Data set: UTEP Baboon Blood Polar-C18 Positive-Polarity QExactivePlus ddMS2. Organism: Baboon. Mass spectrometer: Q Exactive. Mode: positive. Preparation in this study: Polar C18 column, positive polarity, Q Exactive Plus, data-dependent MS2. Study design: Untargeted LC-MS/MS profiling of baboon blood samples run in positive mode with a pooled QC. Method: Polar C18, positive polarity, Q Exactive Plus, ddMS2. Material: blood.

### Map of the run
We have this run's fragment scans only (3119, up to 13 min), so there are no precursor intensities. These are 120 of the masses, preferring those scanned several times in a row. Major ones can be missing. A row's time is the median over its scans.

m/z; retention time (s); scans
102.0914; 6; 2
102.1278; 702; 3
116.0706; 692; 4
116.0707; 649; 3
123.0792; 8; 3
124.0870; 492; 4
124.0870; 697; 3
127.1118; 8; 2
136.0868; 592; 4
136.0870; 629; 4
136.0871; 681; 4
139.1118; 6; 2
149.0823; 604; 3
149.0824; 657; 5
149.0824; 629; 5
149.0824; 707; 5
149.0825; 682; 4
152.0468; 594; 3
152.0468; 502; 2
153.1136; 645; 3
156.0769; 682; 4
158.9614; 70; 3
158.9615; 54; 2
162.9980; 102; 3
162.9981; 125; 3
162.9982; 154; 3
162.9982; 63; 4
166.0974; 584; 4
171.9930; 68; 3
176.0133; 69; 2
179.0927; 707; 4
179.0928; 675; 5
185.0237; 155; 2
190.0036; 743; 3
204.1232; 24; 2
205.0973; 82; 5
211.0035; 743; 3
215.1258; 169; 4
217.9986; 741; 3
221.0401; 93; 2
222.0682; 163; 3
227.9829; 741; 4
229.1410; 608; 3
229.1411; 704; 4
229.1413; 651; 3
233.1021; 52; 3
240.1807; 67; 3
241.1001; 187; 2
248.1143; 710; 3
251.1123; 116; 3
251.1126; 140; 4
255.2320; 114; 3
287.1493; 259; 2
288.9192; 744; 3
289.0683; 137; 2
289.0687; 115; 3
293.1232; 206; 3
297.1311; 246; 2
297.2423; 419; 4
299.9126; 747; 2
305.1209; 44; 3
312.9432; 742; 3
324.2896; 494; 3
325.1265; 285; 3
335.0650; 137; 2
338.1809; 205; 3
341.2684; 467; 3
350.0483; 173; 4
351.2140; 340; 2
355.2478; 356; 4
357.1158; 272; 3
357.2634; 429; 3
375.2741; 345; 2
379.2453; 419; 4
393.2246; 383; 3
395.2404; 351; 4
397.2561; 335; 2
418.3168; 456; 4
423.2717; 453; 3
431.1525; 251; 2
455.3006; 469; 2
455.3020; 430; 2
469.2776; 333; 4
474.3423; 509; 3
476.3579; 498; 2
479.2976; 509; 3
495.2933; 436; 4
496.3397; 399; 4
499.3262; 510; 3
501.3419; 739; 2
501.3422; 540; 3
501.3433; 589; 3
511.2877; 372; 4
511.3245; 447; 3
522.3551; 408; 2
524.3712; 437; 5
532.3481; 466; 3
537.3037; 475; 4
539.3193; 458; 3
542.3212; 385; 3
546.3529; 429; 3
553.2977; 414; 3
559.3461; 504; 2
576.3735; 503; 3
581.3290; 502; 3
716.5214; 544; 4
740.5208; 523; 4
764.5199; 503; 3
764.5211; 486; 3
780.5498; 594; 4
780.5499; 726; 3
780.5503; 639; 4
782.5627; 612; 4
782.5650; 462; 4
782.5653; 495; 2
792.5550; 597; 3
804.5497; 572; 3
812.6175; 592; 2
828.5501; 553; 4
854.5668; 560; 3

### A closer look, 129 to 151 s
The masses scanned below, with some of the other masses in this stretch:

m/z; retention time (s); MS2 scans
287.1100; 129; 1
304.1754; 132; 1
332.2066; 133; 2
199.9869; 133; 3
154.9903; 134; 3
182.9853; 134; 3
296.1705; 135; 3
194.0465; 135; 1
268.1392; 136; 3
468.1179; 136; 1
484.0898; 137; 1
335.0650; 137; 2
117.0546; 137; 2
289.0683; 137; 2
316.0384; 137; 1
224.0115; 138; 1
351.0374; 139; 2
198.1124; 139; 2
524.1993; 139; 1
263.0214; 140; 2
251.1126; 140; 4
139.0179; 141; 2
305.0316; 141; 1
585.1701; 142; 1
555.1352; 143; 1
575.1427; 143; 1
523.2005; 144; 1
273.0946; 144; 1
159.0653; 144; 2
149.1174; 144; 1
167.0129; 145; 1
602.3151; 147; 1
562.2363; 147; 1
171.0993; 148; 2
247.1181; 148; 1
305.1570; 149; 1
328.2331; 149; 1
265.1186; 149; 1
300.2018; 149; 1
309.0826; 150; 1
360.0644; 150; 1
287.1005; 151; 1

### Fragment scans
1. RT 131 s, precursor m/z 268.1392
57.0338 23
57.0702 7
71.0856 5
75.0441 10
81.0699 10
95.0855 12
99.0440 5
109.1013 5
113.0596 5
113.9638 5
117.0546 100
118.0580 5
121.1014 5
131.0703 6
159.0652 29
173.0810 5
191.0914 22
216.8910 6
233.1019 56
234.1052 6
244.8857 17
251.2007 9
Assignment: Likely formula C10H18O7 ([M+NH4]+, ion C10H22NO7+). Estimated probability 0.99.
Peaks:
- 233.1019 C10H17O6+ (loss of H2O + NH3)
- 191.0914 C8H15O5+ (loss of C2H7NO2)
- 173.0810 C8H13O4+
- 159.0652 C7H11O4+
- 131.0703 C6H11O3+ (loss of C4H11NO4)
- 121.1014 C9H13+
- 117.0546 C5H9O3+ (loss of C5H13NO4)
- 113.0596 C6H9O2+
- 109.1013 C8H13+
- 99.0440 C5H7O2+
- 95.0855 C7H11+
- 81.0699 C6H9+
- 75.0441 C3H7O2+ (loss of C7H15NO5)
- 71.0856 C5H11+ (loss of C5H11NO7)
- 57.0702 C4H9+
- 57.0338 C3H5O+
Ranked candidates for C10H18O7 [M+NH4]+:
- 15% CC(=O)OCC(CO)OC(CO)COC(C)=O
- 5% [3-(3-acetyloxy-2-hydroxypropoxy)-2-hydroxypropyl] acetate, CC(=O)OCC(O)COCC(O)COC(C)=O
- 5% CC(=O)OC(CO)COCC(CO)OC(C)=O
- 4% [3-(2-acetyloxy-3-hydroxypropoxy)-2-hydroxypropyl] acetate, CC(=O)OCC(O)COCC(CO)OC(C)=O
- 71% not listed

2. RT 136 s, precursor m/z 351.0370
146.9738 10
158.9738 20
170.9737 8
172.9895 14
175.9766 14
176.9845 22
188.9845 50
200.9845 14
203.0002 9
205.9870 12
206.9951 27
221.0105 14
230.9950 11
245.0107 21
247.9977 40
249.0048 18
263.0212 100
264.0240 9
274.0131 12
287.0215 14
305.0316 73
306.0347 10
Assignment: Losses from the precursor: CH2O2 to 305.0316, CH2O2 + H2O to 287.0215, C6H10O5 to 188.9845. Candidate ion formulas, none certain: C10H18NaO8P2+ 0.23. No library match.

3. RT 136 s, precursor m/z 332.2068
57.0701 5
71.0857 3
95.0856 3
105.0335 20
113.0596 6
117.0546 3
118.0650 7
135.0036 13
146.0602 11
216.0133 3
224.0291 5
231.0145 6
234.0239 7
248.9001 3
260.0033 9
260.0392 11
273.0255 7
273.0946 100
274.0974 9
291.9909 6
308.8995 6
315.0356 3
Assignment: Low-mass fragments fit 118.0650 C8H8N+, 113.0596 C6H9O2+, 57.0701 C4H9+. Formula: undetermined. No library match.

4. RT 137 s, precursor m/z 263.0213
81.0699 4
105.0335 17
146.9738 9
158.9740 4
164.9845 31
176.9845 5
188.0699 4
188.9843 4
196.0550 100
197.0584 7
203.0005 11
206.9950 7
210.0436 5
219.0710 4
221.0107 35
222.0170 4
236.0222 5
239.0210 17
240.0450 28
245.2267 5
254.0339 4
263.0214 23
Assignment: Probably not a sample metabolite as such: iron adduct ion, FeC8H15O6+. This scan alone may not settle the call. Estimated probability 0.84.

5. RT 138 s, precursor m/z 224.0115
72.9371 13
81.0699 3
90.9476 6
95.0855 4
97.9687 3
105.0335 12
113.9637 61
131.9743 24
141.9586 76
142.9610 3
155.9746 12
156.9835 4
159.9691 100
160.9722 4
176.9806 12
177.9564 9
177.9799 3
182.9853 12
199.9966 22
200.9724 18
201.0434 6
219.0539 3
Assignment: Likely inorganic or metal-containing ion. Estimated probability 0.80.

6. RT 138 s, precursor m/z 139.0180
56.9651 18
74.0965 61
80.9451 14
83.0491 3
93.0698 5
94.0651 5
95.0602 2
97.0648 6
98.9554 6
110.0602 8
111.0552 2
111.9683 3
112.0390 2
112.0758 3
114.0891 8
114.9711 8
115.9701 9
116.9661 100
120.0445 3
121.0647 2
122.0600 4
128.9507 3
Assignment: Formula: undetermined. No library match.

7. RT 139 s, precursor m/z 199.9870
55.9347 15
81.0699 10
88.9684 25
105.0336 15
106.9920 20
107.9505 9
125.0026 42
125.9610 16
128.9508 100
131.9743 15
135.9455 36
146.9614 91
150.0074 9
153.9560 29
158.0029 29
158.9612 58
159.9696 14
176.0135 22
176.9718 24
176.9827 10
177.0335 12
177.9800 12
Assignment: Probably not a sample metabolite as such: iron adduct ion, FeC5H8N2O3+. Estimated probability 0.95.

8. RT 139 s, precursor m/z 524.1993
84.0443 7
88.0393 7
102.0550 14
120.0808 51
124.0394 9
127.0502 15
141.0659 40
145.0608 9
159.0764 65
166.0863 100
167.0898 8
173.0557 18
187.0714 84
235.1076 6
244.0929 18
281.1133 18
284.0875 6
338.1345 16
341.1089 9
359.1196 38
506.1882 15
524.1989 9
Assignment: Likely formula C22H29N5O10 ([M+H]+, ion C22H30N5O10+). Estimated probability 0.96. Class: Polypeptides.
Peaks:
- 524.1989 precursor
- 506.1882 C22H28N5O9+ (loss of H2O)
- 359.1196 C13H19N4O8+ (loss of C9H11NO2)
- 341.1089 C13H17N4O7+ (loss of C9H13NO3)
- 338.1345 C15H20N3O6+ (loss of C7H10N2O4)
- 284.0875 C11H14N3O6+
- 281.1133 C13H17N2O5+
- 244.0929 C9H14N3O5+
- 235.1076 C12H15N2O3+
- 187.0714 C7H11N2O4+
- 173.0557 C6H9N2O4+
- 166.0863 C9H12NO2+
- 159.0764 C6H11N2O3+
- 145.0608 C5H9N2O3+
- 141.0659 C6H9N2O2+
- 127.0502 C5H7N2O2+
- 124.0394 C6H6NO2+
- 120.0808 C8H10N+
- 102.0550 C4H8NO2+
- 88.0393 C3H6NO2+
- 84.0443 C4H6NO+

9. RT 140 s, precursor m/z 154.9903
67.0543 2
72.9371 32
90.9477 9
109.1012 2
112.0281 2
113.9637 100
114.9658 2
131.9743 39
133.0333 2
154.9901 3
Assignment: Likely inorganic or metal-containing ion. Estimated probability 0.80.

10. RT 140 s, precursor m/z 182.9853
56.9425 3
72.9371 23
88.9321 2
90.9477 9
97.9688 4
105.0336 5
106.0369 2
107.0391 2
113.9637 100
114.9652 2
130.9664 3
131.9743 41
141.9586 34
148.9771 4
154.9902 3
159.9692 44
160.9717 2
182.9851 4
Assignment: Likely inorganic or metal-containing ion. Estimated probability 0.80.

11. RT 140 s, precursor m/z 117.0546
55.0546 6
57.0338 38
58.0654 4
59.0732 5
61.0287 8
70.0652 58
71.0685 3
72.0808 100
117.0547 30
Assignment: Losses from the precursor: C2H4O2 to 57.0338. Low-mass fragments fit 61.0287 C2H5O2+, 57.0338 C3H5O+, 55.0546 C4H7+. Formula: undetermined. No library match.

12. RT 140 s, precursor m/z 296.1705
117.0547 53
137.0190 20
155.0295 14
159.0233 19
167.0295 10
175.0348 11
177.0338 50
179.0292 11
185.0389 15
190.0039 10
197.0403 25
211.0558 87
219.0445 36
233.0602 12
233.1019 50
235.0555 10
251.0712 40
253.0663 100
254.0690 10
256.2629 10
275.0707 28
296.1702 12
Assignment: Low-mass fragments fit 117.0547 C5H9O3+. Formula: undetermined. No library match.

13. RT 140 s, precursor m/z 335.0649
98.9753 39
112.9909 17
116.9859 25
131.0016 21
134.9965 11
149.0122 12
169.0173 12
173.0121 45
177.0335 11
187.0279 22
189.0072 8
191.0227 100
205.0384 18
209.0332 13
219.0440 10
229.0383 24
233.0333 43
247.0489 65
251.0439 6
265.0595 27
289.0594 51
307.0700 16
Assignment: Likely metal adduct ion. Estimated probability 0.75.

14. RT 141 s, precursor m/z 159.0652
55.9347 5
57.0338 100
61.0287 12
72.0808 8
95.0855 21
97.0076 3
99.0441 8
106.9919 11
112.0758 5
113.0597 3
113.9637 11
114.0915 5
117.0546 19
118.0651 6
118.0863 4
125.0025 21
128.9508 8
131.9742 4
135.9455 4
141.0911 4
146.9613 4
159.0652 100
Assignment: Ion formula probably C7H11O4+. May be an in-source fragment. Estimated probability 0.82.
Peaks:
- 159.0652 precursor
- 117.0546 C5H9O3+ (loss of C2H2O)
- 99.0441 C5H7O2+ (loss of C2H4O2)
- 61.0287 C2H5O2+ (loss of C5H6O2)
- 57.0338 C3H5O+ (loss of C4H6O3)

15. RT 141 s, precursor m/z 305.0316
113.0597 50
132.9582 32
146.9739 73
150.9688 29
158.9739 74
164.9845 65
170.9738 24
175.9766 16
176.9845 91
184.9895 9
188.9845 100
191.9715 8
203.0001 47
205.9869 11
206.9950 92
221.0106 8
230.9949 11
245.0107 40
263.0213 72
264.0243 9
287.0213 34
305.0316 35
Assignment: Losses from the precursor: H2O to 287.0213, C2H2O to 263.0213, C2H4O2 to 245.0107, C6H10O4 to 158.9739. Low-mass fragments fit 113.0597 C6H9O2+. Candidate ion formulas, none certain: C9H16NaO6P2+ 0.11. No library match.

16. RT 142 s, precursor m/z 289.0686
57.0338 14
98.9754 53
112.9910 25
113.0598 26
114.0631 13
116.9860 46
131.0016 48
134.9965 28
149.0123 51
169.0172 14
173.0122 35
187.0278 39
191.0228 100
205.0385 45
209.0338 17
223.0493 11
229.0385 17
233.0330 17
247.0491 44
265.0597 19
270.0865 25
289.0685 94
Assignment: Ion formula C10H18KO7+; adduct and structure open. Another ion of the same compound would help confirm this. Much of the strong signal is not assigned to this ion.

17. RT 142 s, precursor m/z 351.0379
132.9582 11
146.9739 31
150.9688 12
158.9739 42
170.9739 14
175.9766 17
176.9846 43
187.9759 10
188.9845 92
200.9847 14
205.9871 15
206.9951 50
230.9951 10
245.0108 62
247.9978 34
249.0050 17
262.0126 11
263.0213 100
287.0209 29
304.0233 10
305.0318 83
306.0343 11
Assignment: Losses from the precursor: CH2O2 to 305.0318, CH2O2 + H2O to 287.0209, C6H10O5 to 188.9845, C6H12O6 to 170.9739. Formula: undetermined. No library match.

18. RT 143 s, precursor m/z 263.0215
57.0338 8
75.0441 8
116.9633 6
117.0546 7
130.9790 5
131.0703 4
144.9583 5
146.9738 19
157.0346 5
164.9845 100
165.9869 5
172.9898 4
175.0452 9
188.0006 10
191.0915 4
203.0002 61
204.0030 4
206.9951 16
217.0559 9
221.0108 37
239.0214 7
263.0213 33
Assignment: Probably not a sample metabolite as such: iron adduct ion, FeC8H15O6+. Estimated probability 0.85.

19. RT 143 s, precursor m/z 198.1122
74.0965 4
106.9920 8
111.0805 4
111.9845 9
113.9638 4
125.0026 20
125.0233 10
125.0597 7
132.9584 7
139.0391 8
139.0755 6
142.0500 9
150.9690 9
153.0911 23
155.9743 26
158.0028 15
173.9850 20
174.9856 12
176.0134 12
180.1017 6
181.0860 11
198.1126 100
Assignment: Ion formula probably C10H16NO3+. This scan alone may not settle the call.

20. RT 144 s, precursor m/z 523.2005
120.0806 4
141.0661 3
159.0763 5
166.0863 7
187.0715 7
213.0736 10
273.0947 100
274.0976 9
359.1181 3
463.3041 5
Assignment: Likely formula C10H18O7 ([2M+Na]+, ion C20H36NaO14+). Another ion of the same compound would help confirm this. Estimated probability 0.91.
Peaks:
- 273.0947 C10H18NaO7+
- 213.0736 C8H14NaO5+

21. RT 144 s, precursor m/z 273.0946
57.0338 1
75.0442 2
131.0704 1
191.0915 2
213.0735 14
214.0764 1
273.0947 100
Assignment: Elutes with scan 20, and the two masses fit one molecule, C10H18O7, as [2M+Na]+ there and [M+Na]+ here. That would make the ion C10H18NaO7+.
Peaks:
- 273.0947 precursor
- 213.0735 C8H14NaO5+ (loss of C2H4O2)
- 191.0915 C8H15O5+ (loss of C2H3NaO2)
- 131.0704 C6H11O3+ (loss of C4H7NaO4)
- 75.0442 C3H7O2+ (loss of C7H11NaO5)
- 57.0338 C3H5O+
Ranked candidates for C10H18O7 [M+Na]+:
- 27% [2-acetyloxy-3-(2,3-dihydroxypropoxy)propyl] acetate, CC(=O)OCC(COCC(O)CO)OC(C)=O
- 13% [3-(3-acetyloxy-2-hydroxypropoxy)-2-hydroxypropyl] acetate, CC(=O)OCC(O)COCC(O)COC(C)=O
- 6% CC(=O)OCC(COC(CO)CO)OC(C)=O (in silico)
- 5% CC(=O)OCC(CO)OC(CO)COC(C)=O
- 3% [3-(2-acetyloxy-3-hydroxypropoxy)-2-hydroxypropyl] acetate, CC(=O)OCC(O)COCC(CO)OC(C)=O
- 46% not listed

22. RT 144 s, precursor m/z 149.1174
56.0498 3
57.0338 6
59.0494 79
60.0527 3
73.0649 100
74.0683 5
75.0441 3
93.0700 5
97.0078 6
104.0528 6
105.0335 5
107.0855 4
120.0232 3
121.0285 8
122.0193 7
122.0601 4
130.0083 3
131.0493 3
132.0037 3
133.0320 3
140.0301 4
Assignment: Ion formula probably C7H17O3+. This spectrum alone may not be enough to confirm it. Estimated probability 0.77.
Peaks:
- 73.0649 C4H9O+ (loss of C3H8O2)
- 59.0494 C3H7O+ (loss of C4H10O2)
- 57.0338 C3H5O+

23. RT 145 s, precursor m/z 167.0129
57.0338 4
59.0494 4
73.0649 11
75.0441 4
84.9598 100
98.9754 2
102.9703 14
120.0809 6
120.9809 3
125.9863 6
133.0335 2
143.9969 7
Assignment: Likely inorganic or metal-containing ion. Estimated probability 0.80.

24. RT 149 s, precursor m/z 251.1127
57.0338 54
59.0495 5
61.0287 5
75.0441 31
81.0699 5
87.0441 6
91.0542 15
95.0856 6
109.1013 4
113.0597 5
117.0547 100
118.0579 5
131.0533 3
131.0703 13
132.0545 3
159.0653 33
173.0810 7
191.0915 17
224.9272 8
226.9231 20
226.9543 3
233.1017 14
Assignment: Appears at about the same time as scan 20, and the two masses fit one molecule, C10H18O7, as [2M+Na]+ there and [M+H]+ here. So this ion is probably C10H19O7+.
Peaks:
- 233.1017 C10H17O6+ (loss of H2O)
- 191.0915 C8H15O5+ (loss of C2H4O2)
- 173.0810 C8H13O4+ (loss of C2H6O3)
- 159.0653 C7H11O4+ (loss of C3H8O3)
- 131.0703 C6H11O3+ (loss of C4H8O4)
- 117.0547 C5H9O3+ (loss of C5H10O4)
- 113.0597 C6H9O2+ (loss of C4H10O5)
- 95.0856 C7H11+ (loss of C3H8O7)
- 91.0542 C7H7+
- 87.0441 C4H7O2+ (loss of C6H12O5)
- 81.0699 C6H9+ (loss of C4H10O7)
- 75.0441 C3H7O2+ (loss of C7H12O5)
- 61.0287 C2H5O2+ (loss of C8H14O5)
- 59.0495 C3H7O+ (loss of C7H12O6)
- 57.0338 C3H5O+ (loss of C7H14O6)
Ranked candidates for C10H18O7 [M+H]+:
- 18% CC(=O)OCC(CO)OC(CO)COC(C)=O
- 10% [2-acetyloxy-3-(2,3-dihydroxypropoxy)propyl] acetate, CC(=O)OCC(COCC(O)CO)OC(C)=O
- 6% CC(=O)OC(CO)COCC(CO)OC(C)=O
- 5% [3-(2-acetyloxy-3-hydroxypropoxy)-2-hydroxypropyl] acetate, CC(=O)OCC(O)COCC(CO)OC(C)=O
- 5% [3-(3-acetyloxy-2-hydroxypropoxy)-2-hydroxypropyl] acetate, CC(=O)OCC(O)COCC(O)COC(C)=O
- 56% not listed

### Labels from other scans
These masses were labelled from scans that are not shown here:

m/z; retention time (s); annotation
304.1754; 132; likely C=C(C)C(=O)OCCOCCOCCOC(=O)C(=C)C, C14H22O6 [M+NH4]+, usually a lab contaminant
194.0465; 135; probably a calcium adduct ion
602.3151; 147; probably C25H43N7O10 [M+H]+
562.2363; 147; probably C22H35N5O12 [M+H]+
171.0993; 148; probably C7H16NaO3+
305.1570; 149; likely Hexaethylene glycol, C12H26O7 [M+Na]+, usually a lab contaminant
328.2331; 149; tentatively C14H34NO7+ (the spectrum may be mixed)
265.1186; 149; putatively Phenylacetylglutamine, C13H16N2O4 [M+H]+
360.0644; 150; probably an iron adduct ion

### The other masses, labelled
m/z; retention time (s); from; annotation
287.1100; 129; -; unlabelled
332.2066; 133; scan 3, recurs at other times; unlabelled (perhaps background, or a peak's tail)
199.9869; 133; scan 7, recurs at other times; probably an iron adduct ion (perhaps background, or a peak's tail)
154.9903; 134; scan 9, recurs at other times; probably an inorganic or metal-containing ion (perhaps background, or a peak's tail)
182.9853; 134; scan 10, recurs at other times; probably an inorganic or metal-containing ion (perhaps background, or a peak's tail)
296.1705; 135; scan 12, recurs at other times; unlabelled (perhaps background, or a peak's tail)
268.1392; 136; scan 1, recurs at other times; probably C10H18O7 [M+NH4]+ (perhaps background, or a peak's tail)
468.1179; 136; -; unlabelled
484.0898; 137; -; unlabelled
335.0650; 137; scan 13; probably a metal adduct ion
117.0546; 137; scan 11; unlabelled
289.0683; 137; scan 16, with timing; probably [M+K]+ of the molecule that gives 251.1126 (C10H18O7)
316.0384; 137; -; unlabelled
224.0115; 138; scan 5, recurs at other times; probably an inorganic or metal-containing ion (perhaps background, or a peak's tail)
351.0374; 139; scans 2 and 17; unlabelled
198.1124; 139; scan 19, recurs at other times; tentatively C10H16NO3+ (perhaps background, or a peak's tail)
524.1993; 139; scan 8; probably C22H29N5O10 [M+H]+
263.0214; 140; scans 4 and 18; probably an iron adduct ion
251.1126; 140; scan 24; probably C10H18O7 [M+H]+
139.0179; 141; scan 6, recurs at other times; unlabelled (perhaps background, or a peak's tail)
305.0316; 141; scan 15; unlabelled
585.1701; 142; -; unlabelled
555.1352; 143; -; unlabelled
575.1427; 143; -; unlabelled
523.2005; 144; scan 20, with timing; probably [2M+Na]+ of the molecule that gives 251.1126 (C10H18O7)
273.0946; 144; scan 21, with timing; probably [M+Na]+ of the molecule that gives 251.1126 (C10H18O7)
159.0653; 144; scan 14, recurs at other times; tentatively C7H11O4+ (perhaps background, or a peak's tail)
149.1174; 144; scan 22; tentatively C7H17O3+
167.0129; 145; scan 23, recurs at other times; probably an inorganic or metal-containing ion (perhaps background, or a peak's tail)
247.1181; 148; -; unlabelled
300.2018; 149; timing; probably [M+NH4]+ of the molecule that gives 305.1570 (likely Hexaethylene glycol), usually a lab contaminant
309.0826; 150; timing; probably [M+2Na-H]+ of the molecule that gives 265.1186 (putatively Phenylacetylglutamine)
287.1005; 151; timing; probably [M+Na]+ of the molecule that gives 265.1186 (putatively Phenylacetylglutamine)

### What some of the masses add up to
- At 140 s, 4 masses probably come from one molecule, C10H18O7: 251.1126 [M+H]+, 273.0946 [M+Na]+, 289.0683 [M+K]+ and 523.2005 [2M+Na]+.
- At 149 s, 2 masses probably come from one molecule, likely Hexaethylene glycol (C12H26O7), usually a lab contaminant: 305.1570 [M+Na]+ and 300.2018 [M+NH4]+.
- At 149 s, 3 masses probably come from one molecule, putatively Phenylacetylglutamine (C13H16N2O4): 265.1186 [M+H]+, 287.1005 [M+Na]+ and 309.0826 [M+2Na-H]+.